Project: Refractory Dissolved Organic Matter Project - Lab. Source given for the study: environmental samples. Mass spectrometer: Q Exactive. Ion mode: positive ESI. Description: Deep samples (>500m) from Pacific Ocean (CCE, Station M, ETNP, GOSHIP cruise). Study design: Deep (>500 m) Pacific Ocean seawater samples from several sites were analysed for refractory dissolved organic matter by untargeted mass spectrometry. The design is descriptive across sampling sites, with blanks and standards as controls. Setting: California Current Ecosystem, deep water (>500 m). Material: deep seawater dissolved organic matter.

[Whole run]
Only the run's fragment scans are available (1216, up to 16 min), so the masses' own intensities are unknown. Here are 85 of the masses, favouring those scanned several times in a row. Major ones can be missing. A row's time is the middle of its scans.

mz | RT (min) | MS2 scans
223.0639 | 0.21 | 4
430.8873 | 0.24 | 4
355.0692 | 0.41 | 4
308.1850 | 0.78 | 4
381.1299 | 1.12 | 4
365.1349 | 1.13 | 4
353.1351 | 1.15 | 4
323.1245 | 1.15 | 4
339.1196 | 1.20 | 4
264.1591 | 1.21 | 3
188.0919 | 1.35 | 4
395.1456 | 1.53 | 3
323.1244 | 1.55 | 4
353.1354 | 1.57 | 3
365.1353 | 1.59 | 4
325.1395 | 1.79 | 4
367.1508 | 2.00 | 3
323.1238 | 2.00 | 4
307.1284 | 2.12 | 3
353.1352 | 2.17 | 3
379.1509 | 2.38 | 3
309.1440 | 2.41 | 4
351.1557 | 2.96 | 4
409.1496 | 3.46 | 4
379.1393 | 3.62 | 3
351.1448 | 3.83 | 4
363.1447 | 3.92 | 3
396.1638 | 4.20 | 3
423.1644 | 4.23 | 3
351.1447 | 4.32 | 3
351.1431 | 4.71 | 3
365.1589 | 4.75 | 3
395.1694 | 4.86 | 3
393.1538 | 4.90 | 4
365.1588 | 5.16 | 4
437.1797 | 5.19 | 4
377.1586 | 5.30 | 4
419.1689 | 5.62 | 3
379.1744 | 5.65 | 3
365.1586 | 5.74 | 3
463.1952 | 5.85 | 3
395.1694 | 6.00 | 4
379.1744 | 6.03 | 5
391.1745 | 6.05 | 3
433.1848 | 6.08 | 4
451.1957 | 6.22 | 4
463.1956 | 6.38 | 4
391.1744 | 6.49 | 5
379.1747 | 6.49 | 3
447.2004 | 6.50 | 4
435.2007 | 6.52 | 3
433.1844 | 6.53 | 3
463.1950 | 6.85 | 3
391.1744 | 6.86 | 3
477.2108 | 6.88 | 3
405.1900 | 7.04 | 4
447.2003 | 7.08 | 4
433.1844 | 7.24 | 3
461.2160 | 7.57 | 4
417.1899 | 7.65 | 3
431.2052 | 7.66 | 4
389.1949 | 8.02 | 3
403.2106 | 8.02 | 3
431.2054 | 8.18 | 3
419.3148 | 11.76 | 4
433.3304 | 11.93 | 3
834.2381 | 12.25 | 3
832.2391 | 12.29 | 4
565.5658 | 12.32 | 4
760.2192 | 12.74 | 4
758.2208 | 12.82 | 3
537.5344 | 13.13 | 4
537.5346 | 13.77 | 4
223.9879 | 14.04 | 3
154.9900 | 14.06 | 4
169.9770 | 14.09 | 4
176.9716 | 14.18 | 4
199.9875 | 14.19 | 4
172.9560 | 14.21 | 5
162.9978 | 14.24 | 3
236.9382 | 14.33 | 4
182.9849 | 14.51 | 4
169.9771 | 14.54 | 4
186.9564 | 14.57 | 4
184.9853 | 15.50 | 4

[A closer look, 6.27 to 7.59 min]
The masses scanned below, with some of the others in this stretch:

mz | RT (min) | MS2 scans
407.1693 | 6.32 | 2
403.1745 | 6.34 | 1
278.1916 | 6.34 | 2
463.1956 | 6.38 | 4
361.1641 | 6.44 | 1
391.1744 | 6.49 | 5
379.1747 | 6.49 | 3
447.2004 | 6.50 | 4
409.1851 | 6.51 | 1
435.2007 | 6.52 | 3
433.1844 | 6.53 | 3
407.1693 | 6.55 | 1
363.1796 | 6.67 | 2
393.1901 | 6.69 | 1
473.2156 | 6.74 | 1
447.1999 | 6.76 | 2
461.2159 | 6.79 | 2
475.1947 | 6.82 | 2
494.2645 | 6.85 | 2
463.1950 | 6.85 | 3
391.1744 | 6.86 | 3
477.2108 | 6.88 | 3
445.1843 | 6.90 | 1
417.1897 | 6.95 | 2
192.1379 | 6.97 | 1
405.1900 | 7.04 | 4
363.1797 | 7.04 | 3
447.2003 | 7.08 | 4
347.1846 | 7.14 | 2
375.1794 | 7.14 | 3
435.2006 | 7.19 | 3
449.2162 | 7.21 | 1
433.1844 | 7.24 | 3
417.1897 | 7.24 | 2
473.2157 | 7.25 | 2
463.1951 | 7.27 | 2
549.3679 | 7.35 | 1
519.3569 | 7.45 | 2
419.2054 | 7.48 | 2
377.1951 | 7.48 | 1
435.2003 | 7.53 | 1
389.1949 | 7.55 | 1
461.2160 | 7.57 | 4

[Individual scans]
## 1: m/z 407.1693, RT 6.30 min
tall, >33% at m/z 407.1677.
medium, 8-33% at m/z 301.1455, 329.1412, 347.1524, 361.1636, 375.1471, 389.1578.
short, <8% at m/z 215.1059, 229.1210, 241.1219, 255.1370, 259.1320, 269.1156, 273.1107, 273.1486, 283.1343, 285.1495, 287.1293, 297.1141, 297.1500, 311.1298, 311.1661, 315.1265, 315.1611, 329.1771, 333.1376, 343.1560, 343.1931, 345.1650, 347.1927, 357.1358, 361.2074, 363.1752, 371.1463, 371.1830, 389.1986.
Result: Best ion formula, uncertain: C21H27O8+.

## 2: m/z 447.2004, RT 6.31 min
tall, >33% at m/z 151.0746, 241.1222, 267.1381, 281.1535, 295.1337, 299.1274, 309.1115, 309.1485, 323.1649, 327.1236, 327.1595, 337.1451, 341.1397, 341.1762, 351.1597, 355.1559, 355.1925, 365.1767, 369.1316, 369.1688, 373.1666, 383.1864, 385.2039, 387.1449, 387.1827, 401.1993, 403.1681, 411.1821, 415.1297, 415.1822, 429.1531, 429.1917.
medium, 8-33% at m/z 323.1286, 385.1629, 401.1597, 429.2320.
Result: Composition C24H31O8+; not identified further. This scan alone may not settle the call.

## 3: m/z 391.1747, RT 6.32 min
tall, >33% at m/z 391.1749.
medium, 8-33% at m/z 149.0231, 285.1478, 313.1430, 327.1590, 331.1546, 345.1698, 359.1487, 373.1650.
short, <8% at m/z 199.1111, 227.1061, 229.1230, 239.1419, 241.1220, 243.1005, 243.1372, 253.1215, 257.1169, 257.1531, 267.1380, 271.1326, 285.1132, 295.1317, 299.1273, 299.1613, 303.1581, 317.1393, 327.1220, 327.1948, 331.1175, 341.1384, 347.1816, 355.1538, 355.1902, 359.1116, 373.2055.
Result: Ion C21H27O7+, likely [M+H]+ of C21H26O7; structure open.

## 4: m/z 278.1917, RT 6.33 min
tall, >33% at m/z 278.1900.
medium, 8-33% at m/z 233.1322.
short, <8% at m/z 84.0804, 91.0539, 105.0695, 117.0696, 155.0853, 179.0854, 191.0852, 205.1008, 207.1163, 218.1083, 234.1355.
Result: Mass differences fit C2H7N to 233.1322. Small ions: 155.0853 C12H11+, 117.0696 C9H9+, 105.0695 C8H9+, 91.0539 C7H7+, 84.0804 C5H10N+. Often a marker: 91.0539 (benzyl or tropylium); isomers are possible.

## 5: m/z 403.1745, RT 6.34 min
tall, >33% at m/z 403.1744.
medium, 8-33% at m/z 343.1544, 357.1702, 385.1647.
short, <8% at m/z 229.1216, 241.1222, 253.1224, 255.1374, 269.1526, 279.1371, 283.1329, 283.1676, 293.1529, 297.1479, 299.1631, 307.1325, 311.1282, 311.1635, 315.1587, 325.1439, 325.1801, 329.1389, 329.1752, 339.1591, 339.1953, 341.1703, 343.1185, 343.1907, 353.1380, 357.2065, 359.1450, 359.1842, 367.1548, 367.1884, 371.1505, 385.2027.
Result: Composition C22H27O7+; not identified further. Possibly formed in the source.

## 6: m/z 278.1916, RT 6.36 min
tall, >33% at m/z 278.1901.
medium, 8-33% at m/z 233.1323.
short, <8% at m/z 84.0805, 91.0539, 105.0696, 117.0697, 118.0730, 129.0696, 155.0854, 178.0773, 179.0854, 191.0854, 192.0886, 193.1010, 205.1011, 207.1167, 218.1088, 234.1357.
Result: Mass differences fit C2H7N to 233.1323. Small ions: 117.0697 C9H9+, 105.0696 C8H9+, 91.0539 C7H7+, 84.0805 C5H10N+. Often a marker: 91.0539 (benzyl or tropylium); isomers are possible.

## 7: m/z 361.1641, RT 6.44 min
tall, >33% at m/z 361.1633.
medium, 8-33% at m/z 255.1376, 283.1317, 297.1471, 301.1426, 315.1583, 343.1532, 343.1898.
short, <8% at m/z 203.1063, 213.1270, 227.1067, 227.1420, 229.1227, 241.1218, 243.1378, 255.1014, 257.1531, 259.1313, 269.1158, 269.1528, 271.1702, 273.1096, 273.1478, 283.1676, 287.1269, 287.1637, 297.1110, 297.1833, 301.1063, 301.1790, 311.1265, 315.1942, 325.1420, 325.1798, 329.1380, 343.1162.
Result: Composition C20H25O6+; not identified further.
Annotated peaks: 203.1063 C13H15O2+; 213.1270 C15H17O+; 227.1067 C15H15O2+; 227.1420 C16H19O+; 241.1218 C16H17O2+; 243.1378 C16H19O2+; 255.1014 C16H15O3+; 255.1376 C17H19O2+; 257.1531 C17H21O2+; 259.1313 C16H19O3+; 269.1158 C17H17O3+ (loss of C3H8O3); 269.1528 C18H21O2+ (loss of C2H4O4); 273.1478 C17H21O3+ (loss of C3H4O3); 283.1317 C18H19O3+ (loss of C2H6O3); 283.1676 C19H23O2+ (loss of CH2O4); 287.1269 C17H19O4+ (loss of C3H6O2); 287.1637 C18H23O3+ (loss of C2H2O3); 297.1110 C18H17O4+; 297.1471 C19H21O3+ (loss of CH2O2 + H2O); 301.1063 C17H17O5+ (loss of C3H8O); 301.1426 C18H21O4+ (loss of C2H4O2); 311.1265 C19H19O4+; 315.1583 C19H23O4+ (loss of CH2O2); 325.1420 C20H21O4+ (loss of 2 H2O); 343.1532 C20H23O5+ (loss of H2O); 361.1633 C20H25O6+ (precursor)

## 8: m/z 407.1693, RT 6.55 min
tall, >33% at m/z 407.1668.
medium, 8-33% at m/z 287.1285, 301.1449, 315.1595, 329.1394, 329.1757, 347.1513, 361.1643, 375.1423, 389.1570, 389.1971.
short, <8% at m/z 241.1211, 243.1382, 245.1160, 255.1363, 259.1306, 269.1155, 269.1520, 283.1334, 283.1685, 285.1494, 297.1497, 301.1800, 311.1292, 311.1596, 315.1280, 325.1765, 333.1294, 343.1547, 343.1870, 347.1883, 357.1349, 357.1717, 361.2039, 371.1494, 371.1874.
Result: Best ion formula, uncertain: C21H27O8+. This scan alone may not settle the call.

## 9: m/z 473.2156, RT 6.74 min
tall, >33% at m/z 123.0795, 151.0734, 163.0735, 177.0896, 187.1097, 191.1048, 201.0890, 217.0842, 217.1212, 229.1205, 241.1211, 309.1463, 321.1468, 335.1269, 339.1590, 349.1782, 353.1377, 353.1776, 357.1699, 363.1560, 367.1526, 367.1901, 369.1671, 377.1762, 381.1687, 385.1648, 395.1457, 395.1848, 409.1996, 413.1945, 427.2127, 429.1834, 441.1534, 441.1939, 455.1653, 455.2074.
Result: Best ion formula, uncertain: C26H33O8+.
Annotated peaks: 123.0795 C8H11O+; 177.0896 C11H13O2+; 217.0842 C13H13O3+; 217.1212 C14H17O2+; 229.1205 C15H17O2+; 241.1211 C16H17O2+; 309.1463 C20H21O3+; 321.1468 C21H21O3+; 349.1782 C23H25O3+; 353.1377 C21H21O5+; 367.1526 C22H23O5+; 369.1671 C22H25O5+; 381.1687 C23H25O5+ (loss of C3H8O3); 395.1848 C24H27O5+ (loss of C2H6O3); 409.1996 C25H29O5+ (loss of CH2O2 + H2O); 413.1945 C24H29O6+ (loss of C2H4O2)

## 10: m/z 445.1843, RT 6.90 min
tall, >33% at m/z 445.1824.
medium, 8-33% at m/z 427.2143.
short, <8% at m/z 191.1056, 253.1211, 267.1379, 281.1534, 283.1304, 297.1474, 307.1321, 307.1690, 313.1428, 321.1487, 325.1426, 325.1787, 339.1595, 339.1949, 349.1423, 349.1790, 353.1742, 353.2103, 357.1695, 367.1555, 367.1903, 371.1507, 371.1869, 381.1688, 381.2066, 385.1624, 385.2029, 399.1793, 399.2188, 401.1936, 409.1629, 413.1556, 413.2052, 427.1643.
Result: Best ion formula, uncertain: C24H29O8+. Another ion of the same compound would help confirm this.

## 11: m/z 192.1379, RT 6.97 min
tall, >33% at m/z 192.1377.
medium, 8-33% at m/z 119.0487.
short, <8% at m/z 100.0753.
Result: Composition C12H18NO+; not identified further. Likely class: Benzene and substituted derivatives.
Annotated peaks: 100.0753 C5H10NO+ (loss of C7H8); 119.0487 C8H7O+ (loss of C4H11N); 192.1377 C12H18NO+ (precursor)

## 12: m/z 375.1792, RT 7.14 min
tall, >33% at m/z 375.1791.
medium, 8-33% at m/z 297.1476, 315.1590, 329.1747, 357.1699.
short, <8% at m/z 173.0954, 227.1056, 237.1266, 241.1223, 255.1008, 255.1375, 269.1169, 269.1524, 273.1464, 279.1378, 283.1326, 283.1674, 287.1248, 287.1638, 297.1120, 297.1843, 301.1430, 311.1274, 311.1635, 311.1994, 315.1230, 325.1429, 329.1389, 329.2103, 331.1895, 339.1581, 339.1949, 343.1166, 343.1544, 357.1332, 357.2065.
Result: Ion C21H27O6+, likely [M+H]+ of C21H26O6; structure open.
Annotated peaks: 173.0954 C12H13O+; 227.1056 C15H15O2+; 237.1266 C17H17O+; 255.1008 C16H15O3+; 255.1375 C17H19O2+; 269.1169 C17H17O3+; 269.1524 C18H21O2+; 273.1464 C17H21O3+; 283.1326 C18H19O3+ (loss of C3H8O3); 283.1674 C19H23O2+ (loss of C2H4O4); 287.1638 C18H23O3+ (loss of C3H4O3); 297.1476 C19H21O3+ (loss of C2H6O3); 297.1843 C20H25O2+ (loss of CH2O4); 301.1430 C18H21O4+ (loss of C3H6O2); 311.1274 C19H19O4+; 311.1635 C20H23O3+ (loss of CH2O2 + H2O); 325.1429 C20H21O4+; 331.1895 C20H27O4+ (loss of CO2); 339.1581 C21H23O4+ (loss of 2 H2O); 375.1791 C21H27O6+ (precursor)

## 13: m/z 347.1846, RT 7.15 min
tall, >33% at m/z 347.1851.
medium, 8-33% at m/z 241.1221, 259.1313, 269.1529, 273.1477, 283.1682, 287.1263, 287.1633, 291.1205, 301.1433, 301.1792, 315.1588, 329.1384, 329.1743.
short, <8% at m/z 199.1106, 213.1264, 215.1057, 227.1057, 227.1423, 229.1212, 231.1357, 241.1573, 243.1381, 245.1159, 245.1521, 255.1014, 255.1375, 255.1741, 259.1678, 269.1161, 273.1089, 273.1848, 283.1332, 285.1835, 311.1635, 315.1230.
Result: Composition C20H27O5+; not identified further.
Annotated peaks: 199.1106 C14H15O+; 213.1264 C15H17O+; 215.1057 C14H15O2+; 227.1057 C15H15O2+; 227.1423 C16H19O+; 229.1212 C15H17O2+; 241.1221 C16H17O2+; 241.1573 C17H21O+; 245.1159 C15H17O3+; 245.1521 C16H21O2+; 255.1375 C17H19O2+ (loss of C3H8O3); 255.1741 C18H23O+ (loss of C2H4O4); 259.1313 C16H19O3+ (loss of C4H8O2); 259.1678 C17H23O2+ (loss of C3H4O3); 269.1161 C17H17O3+; 269.1529 C18H21O2+ (loss of C2H6O3); 273.1477 C17H21O3+ (loss of C3H6O2); 283.1682 C19H23O2+ (loss of CH2O2 + H2O); 285.1835 C19H25O2+ (loss of CH2O3); 287.1263 C17H19O4+ (loss of C3H8O); 287.1633 C18H23O3+ (loss of C2H4O2); 301.1792 C19H25O3+ (loss of CH2O2); 311.1635 C20H23O3+ (loss of 2 H2O); 329.1743 C20H25O4+ (loss of H2O); 347.1851 C20H27O5+ (precursor)

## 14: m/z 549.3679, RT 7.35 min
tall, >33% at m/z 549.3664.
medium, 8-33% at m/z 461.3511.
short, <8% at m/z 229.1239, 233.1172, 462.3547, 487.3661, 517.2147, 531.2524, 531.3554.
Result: Best ion formula, uncertain: C34H49N2O4+.
Annotated peaks: 233.1172 C14H17O3+; 461.3511 C31H45N2O+ (loss of C3H4O3); 487.3661 C33H47N2O+ (loss of CH2O3); 531.3554 C34H47N2O3+ (loss of H2O); 549.3664 C34H49N2O4+ (precursor)

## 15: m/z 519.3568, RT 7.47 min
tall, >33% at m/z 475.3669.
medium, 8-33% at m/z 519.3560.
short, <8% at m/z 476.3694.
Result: Best ion formula, uncertain: C33H47N2O3+. This scan alone may not settle the call.
Annotated peaks: 475.3669 C32H47N2O+ (loss of CO2); 519.3560 C33H47N2O3+ (precursor)

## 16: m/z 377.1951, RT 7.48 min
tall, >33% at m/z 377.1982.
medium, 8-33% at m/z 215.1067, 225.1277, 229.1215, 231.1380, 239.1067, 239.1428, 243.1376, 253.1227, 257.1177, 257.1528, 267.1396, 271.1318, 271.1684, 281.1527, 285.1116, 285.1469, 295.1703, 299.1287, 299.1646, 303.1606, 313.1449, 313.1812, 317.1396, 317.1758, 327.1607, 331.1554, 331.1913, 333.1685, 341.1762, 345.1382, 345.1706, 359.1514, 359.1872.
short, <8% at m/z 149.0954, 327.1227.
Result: Mass differences fit C6H10O4 to 231.1380. Small ions: 149.0954 C10H13O+.

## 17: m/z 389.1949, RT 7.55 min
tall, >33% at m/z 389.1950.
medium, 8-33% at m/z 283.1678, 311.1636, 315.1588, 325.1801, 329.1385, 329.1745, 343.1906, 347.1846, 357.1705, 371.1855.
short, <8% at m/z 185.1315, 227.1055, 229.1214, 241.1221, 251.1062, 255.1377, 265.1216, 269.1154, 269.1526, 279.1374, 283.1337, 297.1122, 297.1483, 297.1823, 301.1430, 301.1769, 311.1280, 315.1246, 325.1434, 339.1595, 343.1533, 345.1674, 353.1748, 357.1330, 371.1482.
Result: Ion C22H29O6+, likely [M+H]+ of C22H28O6; structure open.

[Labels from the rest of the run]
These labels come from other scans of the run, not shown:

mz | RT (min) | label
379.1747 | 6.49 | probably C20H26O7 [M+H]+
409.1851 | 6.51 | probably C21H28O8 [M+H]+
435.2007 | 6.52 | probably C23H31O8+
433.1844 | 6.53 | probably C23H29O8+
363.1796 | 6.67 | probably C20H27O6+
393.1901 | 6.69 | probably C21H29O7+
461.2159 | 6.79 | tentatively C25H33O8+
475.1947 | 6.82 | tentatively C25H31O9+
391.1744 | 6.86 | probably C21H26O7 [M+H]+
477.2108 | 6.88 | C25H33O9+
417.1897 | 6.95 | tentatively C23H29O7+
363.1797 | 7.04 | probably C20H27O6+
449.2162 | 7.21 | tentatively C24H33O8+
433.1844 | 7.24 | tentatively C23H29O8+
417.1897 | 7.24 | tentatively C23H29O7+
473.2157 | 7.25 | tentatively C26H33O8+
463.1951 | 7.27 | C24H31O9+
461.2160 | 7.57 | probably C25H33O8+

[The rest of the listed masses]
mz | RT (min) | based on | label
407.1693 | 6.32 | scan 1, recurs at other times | tentatively C21H27O8+ (perhaps background, or a peak's tail)
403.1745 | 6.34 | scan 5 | probably C22H27O7+
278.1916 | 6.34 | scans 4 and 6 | no label
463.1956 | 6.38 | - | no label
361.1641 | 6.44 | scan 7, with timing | probably [M+H-H2O]+ of the molecule that gives 379.1747 (C20H26O7)
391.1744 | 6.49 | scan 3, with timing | probably [M+H-H2O]+ of the molecule that gives 409.1851 (C21H28O8)
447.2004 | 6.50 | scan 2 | probably C24H31O8+
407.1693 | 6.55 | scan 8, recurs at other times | tentatively C21H27O8+ (perhaps background, or a peak's tail)
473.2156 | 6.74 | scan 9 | tentatively C26H33O8+
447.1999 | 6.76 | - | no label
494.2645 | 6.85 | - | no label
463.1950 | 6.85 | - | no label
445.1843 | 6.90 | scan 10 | tentatively C24H29O8+
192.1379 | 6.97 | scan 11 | C12H18NO+
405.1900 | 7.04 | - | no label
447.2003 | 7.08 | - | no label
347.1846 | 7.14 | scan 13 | C20H27O5+
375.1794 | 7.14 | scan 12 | probably C21H26O6 [M+H]+
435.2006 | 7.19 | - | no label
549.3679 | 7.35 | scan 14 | tentatively C34H49N2O4+
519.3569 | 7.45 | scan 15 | tentatively C33H47N2O3+
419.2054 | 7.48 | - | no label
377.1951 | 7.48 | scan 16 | no label
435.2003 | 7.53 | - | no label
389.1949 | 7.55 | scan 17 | probably C22H28O6 [M+H]+

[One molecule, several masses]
- At 6.49 min, 2 masses probably come from one molecule, C20H26O7: 379.1747 [M+H]+ and 361.1641 [M+H-H2O]+.
- At 6.51 min, 2 masses probably come from one molecule, C21H28O8: 409.1851 [M+H]+ and 391.1744 [M+H-H2O]+.